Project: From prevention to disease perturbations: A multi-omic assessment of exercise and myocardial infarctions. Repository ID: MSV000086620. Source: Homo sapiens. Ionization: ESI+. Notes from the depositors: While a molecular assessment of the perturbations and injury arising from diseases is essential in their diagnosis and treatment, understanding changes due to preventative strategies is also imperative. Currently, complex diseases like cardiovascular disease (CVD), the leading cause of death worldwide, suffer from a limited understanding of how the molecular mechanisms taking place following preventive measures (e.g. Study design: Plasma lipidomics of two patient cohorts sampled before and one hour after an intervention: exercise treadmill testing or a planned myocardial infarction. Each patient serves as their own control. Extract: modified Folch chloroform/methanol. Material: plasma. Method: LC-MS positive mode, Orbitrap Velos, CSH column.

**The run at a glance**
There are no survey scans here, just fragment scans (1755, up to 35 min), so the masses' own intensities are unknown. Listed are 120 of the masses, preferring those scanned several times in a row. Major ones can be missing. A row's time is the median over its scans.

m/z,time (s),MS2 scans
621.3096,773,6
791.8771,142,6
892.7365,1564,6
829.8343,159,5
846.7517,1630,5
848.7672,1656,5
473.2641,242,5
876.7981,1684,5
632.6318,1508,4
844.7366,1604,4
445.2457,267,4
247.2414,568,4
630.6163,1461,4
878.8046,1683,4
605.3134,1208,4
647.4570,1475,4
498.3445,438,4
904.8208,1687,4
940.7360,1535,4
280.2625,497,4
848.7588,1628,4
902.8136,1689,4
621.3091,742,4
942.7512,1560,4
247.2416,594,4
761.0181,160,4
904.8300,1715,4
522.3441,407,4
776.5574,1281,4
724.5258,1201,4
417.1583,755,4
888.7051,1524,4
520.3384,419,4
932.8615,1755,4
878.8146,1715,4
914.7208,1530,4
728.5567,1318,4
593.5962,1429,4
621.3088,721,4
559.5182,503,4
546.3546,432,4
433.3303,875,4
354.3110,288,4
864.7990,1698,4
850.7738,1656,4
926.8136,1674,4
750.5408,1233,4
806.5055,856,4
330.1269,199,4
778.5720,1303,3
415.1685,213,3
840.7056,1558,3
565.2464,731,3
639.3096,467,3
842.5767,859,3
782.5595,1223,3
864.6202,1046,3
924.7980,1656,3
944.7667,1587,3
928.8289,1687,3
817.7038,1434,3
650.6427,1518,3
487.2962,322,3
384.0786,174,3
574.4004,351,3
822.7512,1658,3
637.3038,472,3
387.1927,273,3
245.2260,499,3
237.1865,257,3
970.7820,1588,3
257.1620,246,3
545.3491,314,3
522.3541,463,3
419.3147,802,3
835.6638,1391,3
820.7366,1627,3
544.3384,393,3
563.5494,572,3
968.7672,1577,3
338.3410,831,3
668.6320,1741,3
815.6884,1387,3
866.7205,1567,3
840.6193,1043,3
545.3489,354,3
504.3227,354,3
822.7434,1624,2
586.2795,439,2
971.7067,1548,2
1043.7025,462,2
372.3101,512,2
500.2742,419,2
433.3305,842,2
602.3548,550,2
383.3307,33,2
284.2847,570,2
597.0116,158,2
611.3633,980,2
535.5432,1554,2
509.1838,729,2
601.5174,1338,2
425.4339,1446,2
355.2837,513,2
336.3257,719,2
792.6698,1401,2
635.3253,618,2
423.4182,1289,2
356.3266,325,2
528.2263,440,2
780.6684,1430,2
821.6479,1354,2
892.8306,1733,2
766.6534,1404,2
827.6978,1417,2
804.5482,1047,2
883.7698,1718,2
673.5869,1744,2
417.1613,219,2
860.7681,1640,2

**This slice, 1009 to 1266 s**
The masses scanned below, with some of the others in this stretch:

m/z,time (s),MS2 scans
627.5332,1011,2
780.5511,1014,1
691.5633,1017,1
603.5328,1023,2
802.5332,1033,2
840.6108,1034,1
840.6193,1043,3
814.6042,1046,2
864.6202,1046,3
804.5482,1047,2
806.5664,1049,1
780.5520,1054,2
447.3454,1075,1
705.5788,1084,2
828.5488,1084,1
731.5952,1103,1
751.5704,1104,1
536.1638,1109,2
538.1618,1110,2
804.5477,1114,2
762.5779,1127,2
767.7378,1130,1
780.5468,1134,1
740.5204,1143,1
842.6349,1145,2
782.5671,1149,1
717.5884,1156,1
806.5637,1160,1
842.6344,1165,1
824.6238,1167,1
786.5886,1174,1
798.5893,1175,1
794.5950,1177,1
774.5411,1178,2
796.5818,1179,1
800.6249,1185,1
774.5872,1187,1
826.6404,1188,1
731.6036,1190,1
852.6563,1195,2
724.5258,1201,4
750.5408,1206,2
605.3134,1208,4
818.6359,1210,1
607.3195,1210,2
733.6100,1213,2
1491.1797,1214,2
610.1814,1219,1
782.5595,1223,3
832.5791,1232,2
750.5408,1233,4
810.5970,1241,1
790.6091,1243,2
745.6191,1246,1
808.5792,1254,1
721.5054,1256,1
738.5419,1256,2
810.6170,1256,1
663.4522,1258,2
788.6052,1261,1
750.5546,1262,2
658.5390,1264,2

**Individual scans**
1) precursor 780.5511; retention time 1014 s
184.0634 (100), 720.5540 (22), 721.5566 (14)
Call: Tentative composition C44H79NO8P+.

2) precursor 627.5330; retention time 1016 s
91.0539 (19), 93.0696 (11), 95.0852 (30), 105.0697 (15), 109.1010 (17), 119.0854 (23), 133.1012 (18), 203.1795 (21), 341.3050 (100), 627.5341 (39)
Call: Tentative composition C41H71O4+.
Peak assignments: 91.0539: C7H7+; 93.0696: C7H9+; 95.0852: C7H11+; 105.0697: C8H9+; 109.1010: C8H13+; 119.0854: C9H11+; 133.1012: C10H13+; 203.1795: C15H23+; 341.3050: C21H41O3+; 627.5341: C41H71O4+ (precursor)

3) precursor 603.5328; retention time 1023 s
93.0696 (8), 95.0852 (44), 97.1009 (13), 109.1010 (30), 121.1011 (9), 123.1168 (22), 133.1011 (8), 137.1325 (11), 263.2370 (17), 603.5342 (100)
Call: Ion C39H71O4+, likely [M+H-H2O]+ of C39H72O5; structure open. Estimated probability 0.92. Class: Glycerolipids.
Peak assignments: 93.0696: C7H9+; 95.0852: C7H11+; 97.1009: C7H13+; 109.1010: C8H13+; 121.1011: C9H13+; 123.1168: C9H15+; 133.1011: C10H13+; 137.1325: C10H17+; 263.2370: C18H31O+; 603.5342: C39H71O4+ (precursor)

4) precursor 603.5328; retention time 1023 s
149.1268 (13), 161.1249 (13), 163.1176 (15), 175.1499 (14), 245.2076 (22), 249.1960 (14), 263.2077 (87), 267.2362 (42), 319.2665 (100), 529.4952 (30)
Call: The ion is C39H71O4+. This scan alone may not settle the call.

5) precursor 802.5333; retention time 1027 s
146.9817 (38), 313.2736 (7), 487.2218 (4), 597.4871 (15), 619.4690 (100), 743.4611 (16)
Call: Ion C44H78NNaO8P+, likely [M+Na]+ of C44H78NO8P; structure open. Estimated probability 0.99. Class: Glycerophospholipids.
Peak assignments: 146.9817: C2H5NaO4P+; 313.2736: C19H37O3+; 487.2218: C25H37NaO6P+; 597.4871: C39H65O4+; 743.4611: C41H69NaO8P+ (loss of C3H9N)

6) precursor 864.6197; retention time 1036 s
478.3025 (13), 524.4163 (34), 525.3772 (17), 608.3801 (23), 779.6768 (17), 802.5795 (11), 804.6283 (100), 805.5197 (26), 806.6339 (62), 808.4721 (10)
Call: Tentative composition C46H90NO11S+. This scan alone may not settle the call.

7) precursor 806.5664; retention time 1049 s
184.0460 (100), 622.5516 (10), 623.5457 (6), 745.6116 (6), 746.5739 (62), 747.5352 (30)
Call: Tentative composition C46H81NO8P+. This scan alone may not settle the call.

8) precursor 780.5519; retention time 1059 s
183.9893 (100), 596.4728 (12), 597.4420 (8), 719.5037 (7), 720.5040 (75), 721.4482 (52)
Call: Tentative composition C44H79NO8P+.

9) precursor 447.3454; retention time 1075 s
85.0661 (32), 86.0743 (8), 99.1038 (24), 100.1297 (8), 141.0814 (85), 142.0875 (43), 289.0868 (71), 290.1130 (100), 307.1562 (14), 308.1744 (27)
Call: Tentative composition C28H47O4+. This scan alone may not settle the call. Much of the strong signal is not assigned to this ion.

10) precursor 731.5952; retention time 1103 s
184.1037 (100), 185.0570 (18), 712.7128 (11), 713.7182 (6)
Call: Tentative composition C41H82N2O6P+. What was isolated is the M+2 isotope of that ion.

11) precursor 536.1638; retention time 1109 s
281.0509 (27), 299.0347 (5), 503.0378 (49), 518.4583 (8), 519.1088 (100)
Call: Reads as siloxane background ion. This scan alone may not settle the call. Estimated probability 0.93.

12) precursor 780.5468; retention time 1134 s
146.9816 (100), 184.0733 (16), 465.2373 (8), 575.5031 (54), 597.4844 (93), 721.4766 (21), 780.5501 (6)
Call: Ion C42H80NNaO8P+, likely [M+Na]+ of C42H80NO8P; structure open. Estimated probability 0.83. Class: Glycerophospholipids.
Peak assignments: 146.9816: C2H5NaO4P+; 465.2373: C23H39NaO6P+; 575.5031: C37H67O4+; 721.4766: C39H71NaO8P+ (loss of C3H9N); 780.5501: C42H80NNaO8P+ (precursor)

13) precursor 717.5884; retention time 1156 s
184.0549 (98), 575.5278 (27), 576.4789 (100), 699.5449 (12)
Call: Tentative composition C40H82N2O6P+. This scan alone may not settle the call.

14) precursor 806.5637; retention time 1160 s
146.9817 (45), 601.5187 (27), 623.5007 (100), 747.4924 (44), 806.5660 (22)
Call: Likely the lipid PC 36:3 (C44H82NO8P, [M+Na]+). Estimated probability 0.83.
Peak assignments: 146.9817: C2H5NaO4P+; 601.5187: C39H69O4+; 747.4924: C41H73NaO8P+ (loss of C3H9N); 806.5660: C44H82NNaO8P+ (precursor)

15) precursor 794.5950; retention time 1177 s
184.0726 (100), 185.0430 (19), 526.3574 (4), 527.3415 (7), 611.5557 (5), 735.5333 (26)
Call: Tentatively the lipid PC O-38:6 (C46H82NO7P, [M+H]+). What was isolated is the M+2 isotope of that ion. Estimated probability 0.65.

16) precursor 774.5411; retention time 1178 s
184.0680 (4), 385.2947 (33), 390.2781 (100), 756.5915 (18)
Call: The ion is C45H77NO7P+. Estimated probability 0.98. Class: Glycerophospholipids. This scan alone may not settle the call.
Peak assignments: 390.2781: C27H36NO+

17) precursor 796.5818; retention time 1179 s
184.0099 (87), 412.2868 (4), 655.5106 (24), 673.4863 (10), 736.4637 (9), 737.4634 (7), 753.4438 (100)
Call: Tentative composition C45H83NO8P+. This scan alone may not settle the call.

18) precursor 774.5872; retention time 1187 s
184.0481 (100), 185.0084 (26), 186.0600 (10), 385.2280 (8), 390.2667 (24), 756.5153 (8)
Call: Tentative composition C46H80NO8+. This scan alone may not settle the call. Much of the strong signal is not assigned to this ion.

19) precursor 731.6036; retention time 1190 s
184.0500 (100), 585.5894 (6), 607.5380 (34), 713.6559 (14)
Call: Tentative composition C41H84N2O6P+. Estimated probability 0.53.

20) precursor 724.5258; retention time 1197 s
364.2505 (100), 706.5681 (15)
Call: Tentative composition C41H75NO7P+.

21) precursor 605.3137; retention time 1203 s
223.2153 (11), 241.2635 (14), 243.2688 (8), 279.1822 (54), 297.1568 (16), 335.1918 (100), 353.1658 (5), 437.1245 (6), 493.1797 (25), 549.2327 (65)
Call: The ion is C33H51O6P2+. This scan alone may not settle the call.

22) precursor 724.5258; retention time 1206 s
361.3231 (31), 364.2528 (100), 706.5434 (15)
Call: Tentative composition C41H75NO7P+. Estimated probability 0.61. Class: Glycerophospholipids.

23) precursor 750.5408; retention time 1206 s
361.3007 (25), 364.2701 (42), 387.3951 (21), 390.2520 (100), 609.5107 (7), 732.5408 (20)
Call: Tentative composition C43H77NO7P+. Estimated probability 0.78. Class: Glycerophospholipids. This scan alone may not settle the call.

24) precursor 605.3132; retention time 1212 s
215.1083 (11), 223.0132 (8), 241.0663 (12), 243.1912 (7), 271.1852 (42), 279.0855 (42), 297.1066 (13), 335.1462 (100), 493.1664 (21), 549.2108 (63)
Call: The ion is C33H51O6P2+. This scan alone may not settle the call.

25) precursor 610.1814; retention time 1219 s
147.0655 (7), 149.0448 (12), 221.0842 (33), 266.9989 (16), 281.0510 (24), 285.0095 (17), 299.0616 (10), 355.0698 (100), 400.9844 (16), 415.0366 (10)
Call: Fragments with one fitting formula: 149.0448 C5H9O5+, 147.0655 C6H11O4+.

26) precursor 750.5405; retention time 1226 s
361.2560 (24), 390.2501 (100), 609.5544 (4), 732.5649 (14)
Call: The ion is C43H77NO7P+. This scan alone may not settle the call.

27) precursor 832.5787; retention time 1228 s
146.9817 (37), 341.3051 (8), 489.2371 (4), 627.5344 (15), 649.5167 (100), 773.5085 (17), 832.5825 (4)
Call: Tentatively the lipid PC 38:4 (C46H84NO8P, [M+Na]+). Estimated probability 0.50.
Peak assignments: 146.9817: C2H5NaO4P+; 341.3051: C21H41O3+; 489.2371: C25H39NaO6P+; 627.5344: C41H71O4+; 773.5085: C43H75NaO8P+ (loss of C3H9N); 832.5825: C46H84NNaO8P+ (precursor)

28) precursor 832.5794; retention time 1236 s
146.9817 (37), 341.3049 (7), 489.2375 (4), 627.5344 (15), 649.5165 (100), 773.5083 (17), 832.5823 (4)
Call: Tentatively the lipid PC 38:4 (C46H84NO8P, [M+Na]+). Estimated probability 0.50.
Peak assignments: 146.9817: C2H5NaO4P+; 341.3049: C21H41O3+; 489.2375: C25H39NaO6P+; 627.5344: C41H71O4+; 773.5083: C43H75NaO8P+ (loss of C3H9N); 832.5823: C46H84NNaO8P+ (precursor)

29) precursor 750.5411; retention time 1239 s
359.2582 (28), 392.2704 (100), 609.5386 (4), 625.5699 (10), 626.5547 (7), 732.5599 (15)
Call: Ion C43H77NO7P+, likely [M+H]+ of C43H76NO7P; structure open. Estimated probability 0.84. Class: Glycerophospholipids.
Peak assignments: 359.2582: C23H35O3+

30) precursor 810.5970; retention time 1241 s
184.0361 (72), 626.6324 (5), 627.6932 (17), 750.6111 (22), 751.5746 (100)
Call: Tentative composition C46H85NO8P+. Much of the strong signal is not assigned to this ion.

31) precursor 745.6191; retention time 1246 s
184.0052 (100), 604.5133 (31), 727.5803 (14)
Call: Tentative composition C42H86N2O6P+. This scan alone may not settle the call. Much of the strong signal is not assigned to this ion.

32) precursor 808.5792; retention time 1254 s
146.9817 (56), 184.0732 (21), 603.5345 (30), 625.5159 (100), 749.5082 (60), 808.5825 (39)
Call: Tentative composition C44H84NNaO8P+. Estimated probability 0.64. Class: Glycerophospholipids.
Peak assignments: 146.9817: C2H5NaO4P+; 603.5345: C39H71O4+; 749.5082: C41H75NaO8P+ (loss of C3H9N); 808.5825: C44H84NNaO8P+ (precursor)

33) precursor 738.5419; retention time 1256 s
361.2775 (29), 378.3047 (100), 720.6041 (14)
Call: The ion is C42H77NO7P+. Estimated probability 0.97. Class: Glycerophospholipids. This scan alone may not settle the call.

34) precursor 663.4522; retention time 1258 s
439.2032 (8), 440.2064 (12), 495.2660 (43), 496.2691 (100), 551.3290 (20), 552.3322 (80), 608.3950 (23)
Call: Likely Tris(2,4-di-tert-butylphenyl)phosphate, CC(C)(C)c1ccc(OP(=O)(Oc2ccc(C(C)(C)C)cc2C(C)(C)C)Oc2ccc(C(C)(C)C)cc2C(C)(C)C)c(C(C)(C)C)c1 (C42H63O4P, [M+H]+).

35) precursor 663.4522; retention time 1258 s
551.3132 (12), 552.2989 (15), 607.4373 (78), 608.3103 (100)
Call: The ion is C42H64O4P+. This scan alone may not settle the call. Much of the strong signal is not assigned to this ion.

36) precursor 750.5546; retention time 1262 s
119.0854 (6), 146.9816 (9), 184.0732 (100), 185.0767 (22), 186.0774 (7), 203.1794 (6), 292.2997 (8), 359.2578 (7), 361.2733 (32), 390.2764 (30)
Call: Fragments with one fitting formula: 119.0854 C9H11+.

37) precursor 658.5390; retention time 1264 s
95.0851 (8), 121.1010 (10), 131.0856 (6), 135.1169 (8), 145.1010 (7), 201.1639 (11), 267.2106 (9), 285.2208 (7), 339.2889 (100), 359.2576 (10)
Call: Tentative composition C41H72NO5+.
Peak assignments: 95.0851: C7H11+; 121.1010: C9H13+; 131.0856: C10H11+; 135.1169: C10H15+; 145.1010: C11H13+; 201.1639: C15H21+; 267.2106: C20H27+; 285.2208: C20H29O+; 339.2889: C21H39O3+; 359.2576: C23H35O3+

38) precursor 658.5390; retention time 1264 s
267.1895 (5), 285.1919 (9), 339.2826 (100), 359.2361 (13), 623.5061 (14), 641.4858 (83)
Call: The ion is C41H72NO5+. This scan alone may not settle the call. Much of the strong signal is not assigned to this ion.

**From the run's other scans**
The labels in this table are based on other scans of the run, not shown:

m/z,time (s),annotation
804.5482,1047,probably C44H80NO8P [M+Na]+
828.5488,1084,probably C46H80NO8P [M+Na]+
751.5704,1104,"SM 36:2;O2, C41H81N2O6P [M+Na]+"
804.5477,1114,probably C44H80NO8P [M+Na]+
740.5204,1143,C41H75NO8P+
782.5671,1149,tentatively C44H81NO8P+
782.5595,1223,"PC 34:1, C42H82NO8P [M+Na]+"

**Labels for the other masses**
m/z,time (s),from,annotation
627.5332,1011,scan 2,tentatively C41H71O4+
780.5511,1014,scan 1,tentatively C44H79NO8P+
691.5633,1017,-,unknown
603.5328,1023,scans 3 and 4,probably C39H72O5 [M+H-H2O]+
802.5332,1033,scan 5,probably C44H78NO8P [M+Na]+
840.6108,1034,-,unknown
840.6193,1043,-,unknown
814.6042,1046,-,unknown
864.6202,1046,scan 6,tentatively C46H90NO11S+
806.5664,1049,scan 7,tentatively C46H81NO8P+
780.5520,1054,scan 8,tentatively C44H79NO8P+
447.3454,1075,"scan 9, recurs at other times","tentatively C28H47O4+ (the spectrum may be mixed) (perhaps background, or a peak's tail)"
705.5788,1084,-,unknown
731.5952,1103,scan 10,perhaps an isotope peak of C41H82N2O6P+
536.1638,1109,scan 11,probably a siloxane background ion
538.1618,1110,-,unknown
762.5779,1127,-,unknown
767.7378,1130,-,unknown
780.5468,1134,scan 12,probably C42H80NO8P [M+Na]+
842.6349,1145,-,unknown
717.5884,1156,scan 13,tentatively C40H82N2O6P+
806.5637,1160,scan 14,"likely PC 36:3, C44H82NO8P [M+Na]+"
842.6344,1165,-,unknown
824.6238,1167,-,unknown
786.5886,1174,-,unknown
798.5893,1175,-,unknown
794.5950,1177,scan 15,perhaps an isotope peak of C46H83NO7P+
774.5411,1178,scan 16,probably C45H77NO7P+
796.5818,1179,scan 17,tentatively C45H83NO8P+
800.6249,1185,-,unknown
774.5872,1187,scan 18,tentatively C46H80NO8+ (the spectrum may be mixed)
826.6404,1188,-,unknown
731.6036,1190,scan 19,tentatively C41H84N2O6P+
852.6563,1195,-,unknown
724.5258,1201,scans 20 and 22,tentatively C41H75NO7P+
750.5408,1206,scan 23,tentatively C43H77NO7P+
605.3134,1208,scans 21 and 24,probably C33H51O6P2+
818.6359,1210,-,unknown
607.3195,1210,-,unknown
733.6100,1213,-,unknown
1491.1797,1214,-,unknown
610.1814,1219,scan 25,unknown
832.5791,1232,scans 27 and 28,"tentatively PC 38:4, C46H84NO8P [M+Na]+"
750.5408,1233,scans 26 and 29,probably C43H76NO7P [M+H]+
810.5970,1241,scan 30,tentatively C46H85NO8P+ (the spectrum may be mixed)
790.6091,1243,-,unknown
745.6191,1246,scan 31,tentatively C42H86N2O6P+ (the spectrum may be mixed)
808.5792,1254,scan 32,tentatively C44H84NNaO8P+
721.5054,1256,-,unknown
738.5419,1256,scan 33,probably C42H77NO7P+
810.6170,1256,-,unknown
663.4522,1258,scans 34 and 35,"likely Tris(2,4-di-tert-butylphenyl)phosphate, C42H63O4P [M+H]+, usually a lab contaminant"
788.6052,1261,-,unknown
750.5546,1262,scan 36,unknown
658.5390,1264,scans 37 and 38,tentatively C41H72NO5+